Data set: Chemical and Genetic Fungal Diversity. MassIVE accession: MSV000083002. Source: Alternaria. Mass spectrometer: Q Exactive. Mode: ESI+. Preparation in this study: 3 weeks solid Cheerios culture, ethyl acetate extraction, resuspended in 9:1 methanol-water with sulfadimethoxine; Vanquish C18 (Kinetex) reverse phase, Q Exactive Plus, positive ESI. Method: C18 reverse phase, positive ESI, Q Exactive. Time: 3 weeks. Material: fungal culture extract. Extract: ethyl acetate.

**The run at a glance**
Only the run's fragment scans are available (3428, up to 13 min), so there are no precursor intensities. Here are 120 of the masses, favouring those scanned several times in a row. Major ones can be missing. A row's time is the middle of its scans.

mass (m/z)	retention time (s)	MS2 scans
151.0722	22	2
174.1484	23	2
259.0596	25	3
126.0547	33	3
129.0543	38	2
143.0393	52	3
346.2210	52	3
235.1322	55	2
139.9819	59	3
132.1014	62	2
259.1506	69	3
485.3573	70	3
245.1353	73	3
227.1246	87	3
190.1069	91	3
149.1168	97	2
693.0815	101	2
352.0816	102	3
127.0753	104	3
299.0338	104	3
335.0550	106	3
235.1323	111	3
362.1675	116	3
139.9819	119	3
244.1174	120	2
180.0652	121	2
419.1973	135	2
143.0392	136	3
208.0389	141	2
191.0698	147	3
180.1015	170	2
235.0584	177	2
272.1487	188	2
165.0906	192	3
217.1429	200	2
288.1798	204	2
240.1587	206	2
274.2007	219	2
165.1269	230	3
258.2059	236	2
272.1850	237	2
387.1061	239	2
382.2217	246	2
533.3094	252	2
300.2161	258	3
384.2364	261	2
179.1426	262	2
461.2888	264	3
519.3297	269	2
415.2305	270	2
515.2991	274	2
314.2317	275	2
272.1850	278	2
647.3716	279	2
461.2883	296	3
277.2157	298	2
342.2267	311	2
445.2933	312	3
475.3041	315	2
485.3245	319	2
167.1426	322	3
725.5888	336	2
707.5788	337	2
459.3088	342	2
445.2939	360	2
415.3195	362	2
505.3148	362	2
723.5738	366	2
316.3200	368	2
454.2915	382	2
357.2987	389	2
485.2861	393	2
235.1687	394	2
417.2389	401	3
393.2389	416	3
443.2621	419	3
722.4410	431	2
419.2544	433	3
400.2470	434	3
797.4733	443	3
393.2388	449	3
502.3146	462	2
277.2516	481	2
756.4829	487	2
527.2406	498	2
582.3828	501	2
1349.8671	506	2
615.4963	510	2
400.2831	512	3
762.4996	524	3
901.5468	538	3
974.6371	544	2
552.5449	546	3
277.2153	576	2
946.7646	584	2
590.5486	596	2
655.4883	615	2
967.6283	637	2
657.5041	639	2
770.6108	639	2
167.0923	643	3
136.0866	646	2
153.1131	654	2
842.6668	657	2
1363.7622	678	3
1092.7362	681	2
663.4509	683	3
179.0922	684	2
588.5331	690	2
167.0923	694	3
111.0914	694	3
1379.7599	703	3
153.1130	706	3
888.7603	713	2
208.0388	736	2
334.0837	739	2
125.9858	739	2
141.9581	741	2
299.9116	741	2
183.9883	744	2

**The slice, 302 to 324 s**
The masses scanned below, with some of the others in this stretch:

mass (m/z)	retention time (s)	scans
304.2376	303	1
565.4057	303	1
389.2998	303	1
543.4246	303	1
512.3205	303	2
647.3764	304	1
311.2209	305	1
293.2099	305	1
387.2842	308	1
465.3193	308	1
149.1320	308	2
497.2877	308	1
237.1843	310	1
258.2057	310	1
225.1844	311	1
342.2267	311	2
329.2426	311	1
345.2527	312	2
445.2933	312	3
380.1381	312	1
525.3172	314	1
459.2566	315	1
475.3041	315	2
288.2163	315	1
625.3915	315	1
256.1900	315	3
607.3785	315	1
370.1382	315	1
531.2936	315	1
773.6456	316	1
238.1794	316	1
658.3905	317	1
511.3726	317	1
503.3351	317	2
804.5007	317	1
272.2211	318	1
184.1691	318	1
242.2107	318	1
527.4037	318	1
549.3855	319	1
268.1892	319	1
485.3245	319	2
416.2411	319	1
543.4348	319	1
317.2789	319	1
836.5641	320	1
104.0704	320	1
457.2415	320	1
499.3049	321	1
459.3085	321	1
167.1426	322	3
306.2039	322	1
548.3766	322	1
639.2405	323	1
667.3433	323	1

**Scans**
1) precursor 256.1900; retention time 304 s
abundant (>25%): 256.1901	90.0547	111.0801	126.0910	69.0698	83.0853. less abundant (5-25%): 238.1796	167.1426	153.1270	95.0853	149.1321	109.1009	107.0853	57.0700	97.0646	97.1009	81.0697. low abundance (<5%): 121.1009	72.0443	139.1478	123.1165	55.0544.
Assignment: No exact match. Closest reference: FA 11:1 amide of glycine ([M+H]+ 242.1751), shifted by +14.0157 (+CH2). 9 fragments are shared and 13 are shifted. Likely C14H25NO3, observed as [M+H]+. The formula is firmer than the structure.
Assigned peaks: 55.0544 = C4H7+ | 57.0700 = C4H9+ | 69.0698 = C5H9+ | 81.0697 = C6H9+ | 83.0853 = C6H11+ | 90.0547 = C3H8NO2+ | 95.0853 = C7H11+ | 97.0646 = C6H9O+ | 97.1009 = C7H13+ | 107.0853 = C8H11+ | 109.1009 = C8H13+ | 111.0801 = C7H11O+ | 126.0910 = C7H12NO+ | 149.1321 = C11H17+ | 167.1426 = C11H19O+ | 256.1901 = precursor

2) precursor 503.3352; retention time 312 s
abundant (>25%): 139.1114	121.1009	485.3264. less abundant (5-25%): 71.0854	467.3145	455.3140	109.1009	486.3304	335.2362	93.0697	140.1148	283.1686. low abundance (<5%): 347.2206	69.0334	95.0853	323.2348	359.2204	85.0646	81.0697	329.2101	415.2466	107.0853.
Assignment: The ion is C30H47O6+. Estimated probability 0.99.
Assigned peaks: 69.0334 = C4H5O+ | 71.0854 = C5H11+ | 93.0697 = C7H9+ | 109.1009 = C8H13+ | 139.1114 = C9H15O+ | 283.1686 = C19H23O2+ | 347.2206 = C21H31O4+ | 455.3140 = C29H43O4+ | 467.3145 = C30H43O4+ | 485.3264 = C30H45O5+

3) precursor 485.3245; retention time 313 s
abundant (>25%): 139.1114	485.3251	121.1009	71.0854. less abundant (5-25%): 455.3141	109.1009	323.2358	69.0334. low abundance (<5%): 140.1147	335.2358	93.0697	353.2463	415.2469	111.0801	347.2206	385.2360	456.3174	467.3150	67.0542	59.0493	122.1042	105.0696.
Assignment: The ion is C30H45O5+. Estimated probability 0.99.
Assigned peaks: 69.0334 = C4H5O+ | 71.0854 = C5H11+ | 109.1009 = C8H13+ | 139.1114 = C9H15O+ | 323.2358 = C23H31O+ | 335.2358 = C24H31O+ | 455.3141 = C29H43O4+ | 485.3251 = precursor

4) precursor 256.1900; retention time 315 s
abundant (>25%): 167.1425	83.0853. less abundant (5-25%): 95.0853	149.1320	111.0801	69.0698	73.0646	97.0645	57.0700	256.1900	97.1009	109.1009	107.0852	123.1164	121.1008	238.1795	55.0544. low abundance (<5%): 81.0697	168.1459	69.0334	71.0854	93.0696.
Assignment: The ion is C14H26NO3+. Estimated probability 1.00.
Assigned peaks: 55.0544 = C4H7+ | 57.0700 = C4H9+ | 69.0698 = C5H9+ | 73.0646 = C4H9O+ | 81.0697 = C6H9+ | 83.0853 = C6H11+ | 95.0853 = C7H11+ | 97.0645 = C6H9O+ | 97.1009 = C7H13+ | 107.0852 = C8H11+ | 109.1009 = C8H13+ | 111.0801 = C7H11O+ | 149.1320 = C11H17+ | 167.1425 = C11H19O+ | 238.1795 = C14H24NO2+ | 256.1900 = precursor

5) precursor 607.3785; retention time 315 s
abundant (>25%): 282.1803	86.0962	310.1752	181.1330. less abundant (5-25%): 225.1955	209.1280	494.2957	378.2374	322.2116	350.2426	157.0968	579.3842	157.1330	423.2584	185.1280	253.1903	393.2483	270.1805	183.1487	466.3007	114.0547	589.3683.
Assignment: Tentatively fusahexin, CC(C)CC1NC(=O)C(C)NC(=O)C(CC(C)C)NC(=O)C(CC(C)C)NC(=O)C2CCC3OC(C)C(NC1=O)C(=O)N32 or a related isomer (C30H50N6O7, [M+H]+). Estimated probability 0.52. Class: Carboxylic acids and derivatives.
Assigned peaks: 86.0962 = C5H12N+ | 114.0547 = C5H8NO2+ | 157.0968 = C7H13N2O2+ | 157.1330 = C8H17N2O+ | 181.1330 = C10H17N2O+ | 183.1487 = C10H19N2O+ | 185.1280 = C9H17N2O2+ | 209.1280 = C11H17N2O2+ | 225.1955 = C13H25N2O+ | 253.1903 = C14H25N2O2+ | 270.1805 = C13H24N3O3+ | 282.1803 = C14H24N3O3+ | 310.1752 = C15H24N3O4+ | 322.2116 = C17H28N3O3+ | 350.2426 = C19H32N3O3+ | 378.2374 = C20H32N3O4+ | 393.2483 = C20H33N4O4+ | 423.2584 = C21H35N4O5+ | 466.3007 = C23H40N5O5+ | 494.2957 = C24H40N5O6+ | 579.3842 = C29H51N6O6+ | 589.3683 = C30H49N6O6+
Candidates for C30H50N6O7 [M+H]+, with the chance of each: fusahexin, CC(C)CC1NC(=O)C(C)NC(=O)C(CC(C)C)NC(=O)C(CC(C)C)NC(=O)C2CCC3OC(C)C(NC1=O)C(=O)N32 0.39 | none of these 0.61

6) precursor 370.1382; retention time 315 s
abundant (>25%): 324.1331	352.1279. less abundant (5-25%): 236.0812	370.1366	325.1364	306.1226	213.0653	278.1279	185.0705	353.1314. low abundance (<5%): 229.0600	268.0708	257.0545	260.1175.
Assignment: C19H20N3O5+; most likely C19H19N3O5 as [M+H]+. No structure assigned. Estimated probability 1.00.
Assigned peaks: 185.0705 = C11H9N2O+ | 213.0653 = C12H9N2O2+ | 229.0600 = C12H9N2O3+ | 236.0812 = C14H10N3O+ | 278.1279 = C17H16N3O+ | 306.1226 = C18H16N3O2+ | 324.1331 = C18H18N3O3+ | 352.1279 = C19H18N3O4+ | 370.1366 = precursor

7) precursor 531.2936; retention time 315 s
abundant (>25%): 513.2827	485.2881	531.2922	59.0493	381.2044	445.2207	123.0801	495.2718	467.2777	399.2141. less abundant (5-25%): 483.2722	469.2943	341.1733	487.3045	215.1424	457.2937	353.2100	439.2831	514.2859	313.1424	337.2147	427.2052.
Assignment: The ion is C30H43O8+. Estimated probability 0.98.
Assigned peaks: 59.0493 = C3H7O+ | 123.0801 = C8H11O+ | 215.1424 = C15H19O+ | 313.1424 = C19H21O4+ | 337.2147 = C23H29O2+ | 341.1733 = C21H25O4+ | 353.2100 = C23H29O3+ | 381.2044 = C24H29O4+ | 399.2141 = C24H31O5+ | 439.2831 = C28H39O4+ | 445.2207 = C25H33O7+ | 457.2937 = C28H41O5+ | 467.2777 = C29H39O5+ | 469.2943 = C29H41O5+ | 483.2722 = C29H39O6+ | 485.2881 = C29H41O6+ | 487.3045 = C29H43O6+ | 495.2718 = C30H39O6+ | 513.2827 = C30H41O7+ | 531.2922 = precursor

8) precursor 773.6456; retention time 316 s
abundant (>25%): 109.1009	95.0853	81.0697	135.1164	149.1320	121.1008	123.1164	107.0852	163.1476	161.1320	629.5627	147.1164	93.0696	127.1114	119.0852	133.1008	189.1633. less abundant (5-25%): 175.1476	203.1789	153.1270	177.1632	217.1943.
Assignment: Fragments with one fitting formula: 163.1476 C12H19+, 161.1320 C12H17+, 153.1270 C10H17O+, 149.1320 C11H17+, 147.1164 C11H15+, 135.1164 C10H15+, 133.1008 C10H13+, 127.1114 C8H15O+, 119.0852 C9H11+, 109.1009 C8H13+, 107.0852 C8H11+, 95.0853 C7H11+, 93.0696 C7H9+, 81.0697 C6H9+.

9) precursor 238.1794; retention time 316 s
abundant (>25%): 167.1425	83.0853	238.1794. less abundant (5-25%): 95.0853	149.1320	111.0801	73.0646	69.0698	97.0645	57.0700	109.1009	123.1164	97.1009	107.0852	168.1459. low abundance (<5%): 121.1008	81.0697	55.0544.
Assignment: The ion is C14H24NO2+. Estimated probability 0.96.
Assigned peaks: 57.0700 = C4H9+ | 69.0698 = C5H9+ | 73.0646 = C4H9O+ | 83.0853 = C6H11+ | 95.0853 = C7H11+ | 97.0645 = C6H9O+ | 97.1009 = C7H13+ | 107.0852 = C8H11+ | 109.1009 = C8H13+ | 111.0801 = C7H11O+ | 149.1320 = C11H17+ | 167.1425 = C11H19O+ | 238.1794 = precursor

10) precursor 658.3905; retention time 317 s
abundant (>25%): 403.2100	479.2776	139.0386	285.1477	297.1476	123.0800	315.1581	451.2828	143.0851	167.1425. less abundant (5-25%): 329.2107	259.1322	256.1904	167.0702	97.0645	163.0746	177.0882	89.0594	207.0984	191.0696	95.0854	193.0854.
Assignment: Fragments with one fitting formula: 167.1425 C11H19O+, 167.0702 C9H11O3+, 143.0851 C11H11+, 139.0386 C7H7O3+, 123.0800 C8H11O+, 97.0645 C6H9O+, 95.0854 C7H11+, 89.0594 C4H9O2+. Commonly read as 89.0594 (polyethylene glycol unit), though other structures fit.

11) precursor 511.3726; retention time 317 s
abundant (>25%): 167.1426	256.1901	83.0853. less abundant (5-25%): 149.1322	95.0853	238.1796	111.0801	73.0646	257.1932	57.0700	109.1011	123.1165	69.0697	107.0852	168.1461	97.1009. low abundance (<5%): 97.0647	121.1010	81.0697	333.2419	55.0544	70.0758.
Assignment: The ion is C28H51N2O6+. Estimated probability 0.96.
Assigned peaks: 57.0700 = C4H9+ | 69.0697 = C5H9+ | 73.0646 = C4H9O+ | 83.0853 = C6H11+ | 95.0853 = C7H11+ | 97.0647 = C6H9O+ | 97.1009 = C7H13+ | 107.0852 = C8H11+ | 109.1011 = C8H13+ | 111.0801 = C7H11O+ | 149.1322 = C11H17+ | 167.1426 = C11H19O+ | 238.1796 = C14H24NO2+ | 256.1901 = C14H26NO3+

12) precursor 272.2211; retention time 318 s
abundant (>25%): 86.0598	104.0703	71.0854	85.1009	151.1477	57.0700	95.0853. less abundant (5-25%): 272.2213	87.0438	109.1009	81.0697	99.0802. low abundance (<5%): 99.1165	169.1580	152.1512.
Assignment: The ion is C15H30NO3+. Estimated probability 1.00. Class: Carboxylic acids and derivatives.
Assigned peaks: 57.0700 = C4H9+ | 71.0854 = C5H11+ | 81.0697 = C6H9+ | 85.1009 = C6H13+ | 86.0598 = C4H8NO+ | 87.0438 = C4H7O2+ | 95.0853 = C7H11+ | 99.0802 = C6H11O+ | 104.0703 = C4H10NO2+ | 109.1009 = C8H13+ | 151.1477 = C11H19+ | 272.2213 = precursor

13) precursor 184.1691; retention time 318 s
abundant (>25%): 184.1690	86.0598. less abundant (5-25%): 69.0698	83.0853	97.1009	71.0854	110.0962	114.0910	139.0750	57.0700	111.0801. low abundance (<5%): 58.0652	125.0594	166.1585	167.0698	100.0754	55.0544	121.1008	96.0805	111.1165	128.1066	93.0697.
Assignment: C11H22NO+; most likely C11H21NO as [M+H]+. No structure assigned. Estimated probability 0.92.
Assigned peaks: 55.0544 = C4H7+ | 57.0700 = C4H9+ | 58.0652 = C3H8N+ | 69.0698 = C5H9+ | 71.0854 = C5H11+ | 83.0853 = C6H11+ | 86.0598 = C4H8NO+ | 93.0697 = C7H9+ | 96.0805 = C6H10N+ | 97.1009 = C7H13+ | 100.0754 = C5H10NO+ | 110.0962 = C7H12N+ | 111.0801 = C7H11O+ | 111.1165 = C8H15+ | 114.0910 = C6H12NO+ | 128.1066 = C7H14NO+ | 166.1585 = C11H20N+ | 184.1690 = precursor

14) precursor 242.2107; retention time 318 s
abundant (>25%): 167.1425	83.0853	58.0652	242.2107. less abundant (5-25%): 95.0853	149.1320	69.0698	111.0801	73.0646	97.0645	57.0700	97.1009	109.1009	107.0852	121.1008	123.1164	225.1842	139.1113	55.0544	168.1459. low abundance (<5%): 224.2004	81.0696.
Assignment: C14H28NO2+; most likely C14H27NO2 as [M+H]+. No structure assigned. Estimated probability 0.85.
Assigned peaks: 55.0544 = C4H7+ | 57.0700 = C4H9+ | 58.0652 = C3H8N+ | 69.0698 = C5H9+ | 73.0646 = C4H9O+ | 81.0696 = C6H9+ | 83.0853 = C6H11+ | 95.0853 = C7H11+ | 97.0645 = C6H9O+ | 97.1009 = C7H13+ | 107.0852 = C8H11+ | 109.1009 = C8H13+ | 111.0801 = C7H11O+ | 139.1113 = C9H15O+ | 149.1320 = C11H17+ | 167.1425 = C11H19O+ | 224.2004 = C14H26NO+ | 225.1842 = C14H25O2+ | 242.2107 = precursor

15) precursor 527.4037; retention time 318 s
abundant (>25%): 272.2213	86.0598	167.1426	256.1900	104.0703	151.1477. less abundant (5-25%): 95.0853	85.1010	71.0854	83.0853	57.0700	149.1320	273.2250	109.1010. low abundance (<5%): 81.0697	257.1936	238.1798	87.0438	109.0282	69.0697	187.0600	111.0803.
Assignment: Ion formula probably C29H55N2O6+. Another ion of the same compound would help confirm this. Estimated probability 0.79.
Assigned peaks: 57.0700 = C4H9+ | 71.0854 = C5H11+ | 81.0697 = C6H9+ | 83.0853 = C6H11+ | 85.1010 = C6H13+ | 86.0598 = C4H8NO+ | 87.0438 = C4H7O2+ | 95.0853 = C7H11+ | 104.0703 = C4H10NO2+ | 109.0282 = C6H5O2+ | 109.1010 = C8H13+ | 149.1320 = C11H17+ | 151.1477 = C11H19+ | 167.1426 = C11H19O+ | 238.1798 = C14H24NO2+ | 256.1900 = C14H26NO3+ | 272.2213 = C15H30NO3+

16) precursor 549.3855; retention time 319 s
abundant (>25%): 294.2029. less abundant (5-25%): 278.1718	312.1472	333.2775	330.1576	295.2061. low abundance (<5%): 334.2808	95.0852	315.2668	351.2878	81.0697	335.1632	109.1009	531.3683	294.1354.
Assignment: Ion formula probably C29H54N2NaO6+. Estimated probability 0.81.
Assigned peaks: 278.1718 = C14H25NNaO3+ | 294.2029 = C15H29NNaO3+ | 333.2775 = C22H37O2+

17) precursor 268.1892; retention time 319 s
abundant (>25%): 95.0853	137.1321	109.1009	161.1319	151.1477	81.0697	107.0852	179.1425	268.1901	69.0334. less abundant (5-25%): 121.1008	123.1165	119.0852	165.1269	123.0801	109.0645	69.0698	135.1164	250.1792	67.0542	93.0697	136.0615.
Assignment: The ion is C15H26NO3+. Estimated probability 0.99.
Assigned peaks: 67.0542 = C5H7+ | 69.0334 = C4H5O+ | 69.0698 = C5H9+ | 81.0697 = C6H9+ | 93.0697 = C7H9+ | 95.0853 = C7H11+ | 107.0852 = C8H11+ | 109.0645 = C7H9O+ | 109.1009 = C8H13+ | 119.0852 = C9H11+ | 123.0801 = C8H11O+ | 135.1164 = C10H15+ | 137.1321 = C10H17+ | 151.1477 = C11H19+ | 161.1319 = C12H17+ | 165.1269 = C11H17O+ | 179.1425 = C12H19O+ | 250.1792 = C15H24NO2+ | 268.1901 = precursor

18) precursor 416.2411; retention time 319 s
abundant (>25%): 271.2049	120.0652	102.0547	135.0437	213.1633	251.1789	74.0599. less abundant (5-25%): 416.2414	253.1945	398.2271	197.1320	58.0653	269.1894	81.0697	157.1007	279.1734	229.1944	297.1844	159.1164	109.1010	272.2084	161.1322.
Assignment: The ion is C24H34NO5+. Estimated probability 0.99.
Assigned peaks: 58.0653 = C3H8N+ | 74.0599 = C3H8NO+ | 81.0697 = C6H9+ | 102.0547 = C4H8NO2+ | 109.1010 = C8H13+ | 120.0652 = C4H10NO3+ | 135.0437 = C8H7O2+ | 157.1007 = C12H13+ | 159.1164 = C12H15+ | 161.1322 = C12H17+ | 197.1320 = C15H17+ | 213.1633 = C16H21+ | 229.1944 = C17H25+ | 251.1789 = C19H23+ | 253.1945 = C19H25+ | 269.1894 = C19H25O+ | 271.2049 = C19H27O+ | 279.1734 = C20H23O+ | 297.1844 = C20H25O2+ | 416.2414 = precursor

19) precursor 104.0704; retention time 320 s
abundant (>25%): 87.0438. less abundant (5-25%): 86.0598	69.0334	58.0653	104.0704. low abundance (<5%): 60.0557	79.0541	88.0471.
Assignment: The ion is C4H10NO2+. Possibly formed in the source. Estimated probability 1.00.
Assigned peaks: 58.0653 = C3H8N+ | 69.0334 = C4H5O+ | 86.0598 = C4H8NO+ | 87.0438 = C4H7O2+ | 104.0704 = precursor

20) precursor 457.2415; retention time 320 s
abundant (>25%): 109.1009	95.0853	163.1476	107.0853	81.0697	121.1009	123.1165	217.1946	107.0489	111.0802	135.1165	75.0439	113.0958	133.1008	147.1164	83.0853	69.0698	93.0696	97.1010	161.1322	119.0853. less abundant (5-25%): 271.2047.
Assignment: Ion formula probably C23H37O9+. Estimated probability 0.78.
Assigned peaks: 69.0698 = C5H9+ | 75.0439 = C3H7O2+ | 81.0697 = C6H9+ | 83.0853 = C6H11+ | 93.0696 = C7H9+ | 95.0853 = C7H11+ | 97.1010 = C7H13+ | 107.0489 = C7H7O+ | 107.0853 = C8H11+ | 109.1009 = C8H13+ | 111.0802 = C7H11O+ | 113.0958 = C7H13O+ | 119.0853 = C9H11+ | 133.1008 = C10H13+ | 135.1165 = C10H15+ | 147.1164 = C11H15+ | 161.1322 = C12H17+ | 163.1476 = C12H19+ | 217.1946 = C16H25+ | 271.2047 = C19H27O+

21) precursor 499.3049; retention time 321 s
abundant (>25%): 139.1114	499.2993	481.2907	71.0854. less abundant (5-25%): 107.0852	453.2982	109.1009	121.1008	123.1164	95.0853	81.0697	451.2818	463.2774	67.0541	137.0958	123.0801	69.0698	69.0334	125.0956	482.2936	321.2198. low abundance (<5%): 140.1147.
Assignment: C30H43O6+; most likely C30H42O6 as [M+H]+. No structure assigned. A better scan would help confirm this. Estimated probability 0.70.
Assigned peaks: 67.0541 = C5H7+ | 69.0334 = C4H5O+ | 69.0698 = C5H9+ | 71.0854 = C5H11+ | 81.0697 = C6H9+ | 95.0853 = C7H11+ | 107.0852 = C8H11+ | 109.1009 = C8H13+ | 123.0801 = C8H11O+ | 125.0956 = C8H13O+ | 137.0958 = C9H13O+ | 139.1114 = C9H15O+ | 321.2198 = C23H29O+ | 451.2818 = C29H39O4+ | 453.2982 = C29H41O4+ | 499.2993 = precursor
Candidates for C30H42O6 [M+H]+, with the chance of each: Cucurbitacin S, CC1C(=O)CC(C(C)(C)O)OC2CC3(C)C4CC=C5C(C=C(O)C(=O)C5(C)C)C4(C)C(=O)CC3(C)C21 0.35 | CC(C)C1=CC(=O)C(C)(C2C(O)CC3(C)C4C(=O)C=C5C(CCC(O)C5(C)C)C4(C)C(=O)CC23C)O1 0.04 | C=C(C)C=CC(=O)C(C)(O)C1C(O)CC2(C)C3CC=C4C(CC(=O)C(O)C4(C)C)C3(C)C(=O)CC12C 0.04 | none of these 0.57

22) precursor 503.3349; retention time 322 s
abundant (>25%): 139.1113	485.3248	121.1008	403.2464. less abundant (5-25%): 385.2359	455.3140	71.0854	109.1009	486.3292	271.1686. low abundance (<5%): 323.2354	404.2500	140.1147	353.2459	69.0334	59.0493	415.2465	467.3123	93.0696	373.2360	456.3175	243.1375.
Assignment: The ion is C30H47O6+. Estimated probability 0.99.
Assigned peaks: 59.0493 = C3H7O+ | 69.0334 = C4H5O+ | 71.0854 = C5H11+ | 109.1009 = C8H13+ | 139.1113 = C9H15O+ | 271.1686 = C18H23O2+ | 323.2354 = C23H31O+ | 353.2459 = C24H33O2+ | 385.2359 = C24H33O4+ | 403.2464 = C24H35O5+ | 415.2465 = C25H35O5+ | 455.3140 = C29H43O4+ | 485.3248 = C30H45O5+

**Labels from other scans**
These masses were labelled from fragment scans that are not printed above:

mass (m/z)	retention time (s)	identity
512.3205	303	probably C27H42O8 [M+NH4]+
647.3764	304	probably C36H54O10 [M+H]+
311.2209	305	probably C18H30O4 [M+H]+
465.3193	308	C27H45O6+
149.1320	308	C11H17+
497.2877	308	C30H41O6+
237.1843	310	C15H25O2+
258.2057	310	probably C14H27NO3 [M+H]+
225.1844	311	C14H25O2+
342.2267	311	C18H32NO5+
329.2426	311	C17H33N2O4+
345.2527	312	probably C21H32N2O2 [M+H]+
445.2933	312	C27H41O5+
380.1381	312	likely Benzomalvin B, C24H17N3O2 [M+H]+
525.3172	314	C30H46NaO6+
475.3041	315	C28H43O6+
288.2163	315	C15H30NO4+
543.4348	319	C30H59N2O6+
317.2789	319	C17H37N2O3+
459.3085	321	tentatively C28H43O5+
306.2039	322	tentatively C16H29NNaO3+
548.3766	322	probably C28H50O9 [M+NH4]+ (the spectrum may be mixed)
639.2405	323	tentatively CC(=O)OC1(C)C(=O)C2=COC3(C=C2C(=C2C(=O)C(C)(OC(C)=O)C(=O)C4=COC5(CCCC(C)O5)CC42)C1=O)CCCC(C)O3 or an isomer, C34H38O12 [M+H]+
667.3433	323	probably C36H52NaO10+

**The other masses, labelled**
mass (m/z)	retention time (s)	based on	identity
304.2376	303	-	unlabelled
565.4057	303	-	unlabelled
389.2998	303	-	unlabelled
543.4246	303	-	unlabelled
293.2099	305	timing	probably [M+H-H2O]+ of the molecule that gives 311.2209 (C18H30O4)
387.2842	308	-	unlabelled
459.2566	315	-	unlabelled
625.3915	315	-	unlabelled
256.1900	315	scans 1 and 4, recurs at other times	probably C14H25NO3 [M+H]+ (perhaps background, or a peak's tail)
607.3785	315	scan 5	tentatively fusahexin or an isomer, C30H50N6O7 [M+H]+
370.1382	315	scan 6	probably C19H19N3O5 [M+H]+
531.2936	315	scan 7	C30H43O8+
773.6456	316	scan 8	unlabelled
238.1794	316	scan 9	C14H24NO2+
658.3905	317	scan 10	unlabelled
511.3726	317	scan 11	C28H51N2O6+
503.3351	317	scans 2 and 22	C30H47O6+
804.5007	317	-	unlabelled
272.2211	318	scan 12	C15H30NO3+
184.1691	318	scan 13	probably C11H21NO [M+H]+
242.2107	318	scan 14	probably C14H27NO2 [M+H]+
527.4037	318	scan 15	tentatively C29H55N2O6+
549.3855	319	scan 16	tentatively C29H54N2NaO6+
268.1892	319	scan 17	C15H26NO3+
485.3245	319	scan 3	C30H45O5+
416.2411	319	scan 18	C24H34NO5+
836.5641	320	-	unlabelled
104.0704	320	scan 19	C4H10NO2+
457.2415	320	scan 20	tentatively C23H37O9+
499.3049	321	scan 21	probably C30H42O6 [M+H]+
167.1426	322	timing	probably [M+H-NH3]+ of the molecule that gives 184.1691 (C11H21NO)

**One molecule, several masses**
- At 305 s, 2 masses probably come from one molecule, C18H30O4: 311.2209 [M+H]+ and 293.2099 [M+H-H2O]+.
- At 318 s, 2 masses probably come from one molecule, C11H21NO: 184.1691 [M+H]+ and 167.1426 [M+H-NH3]+.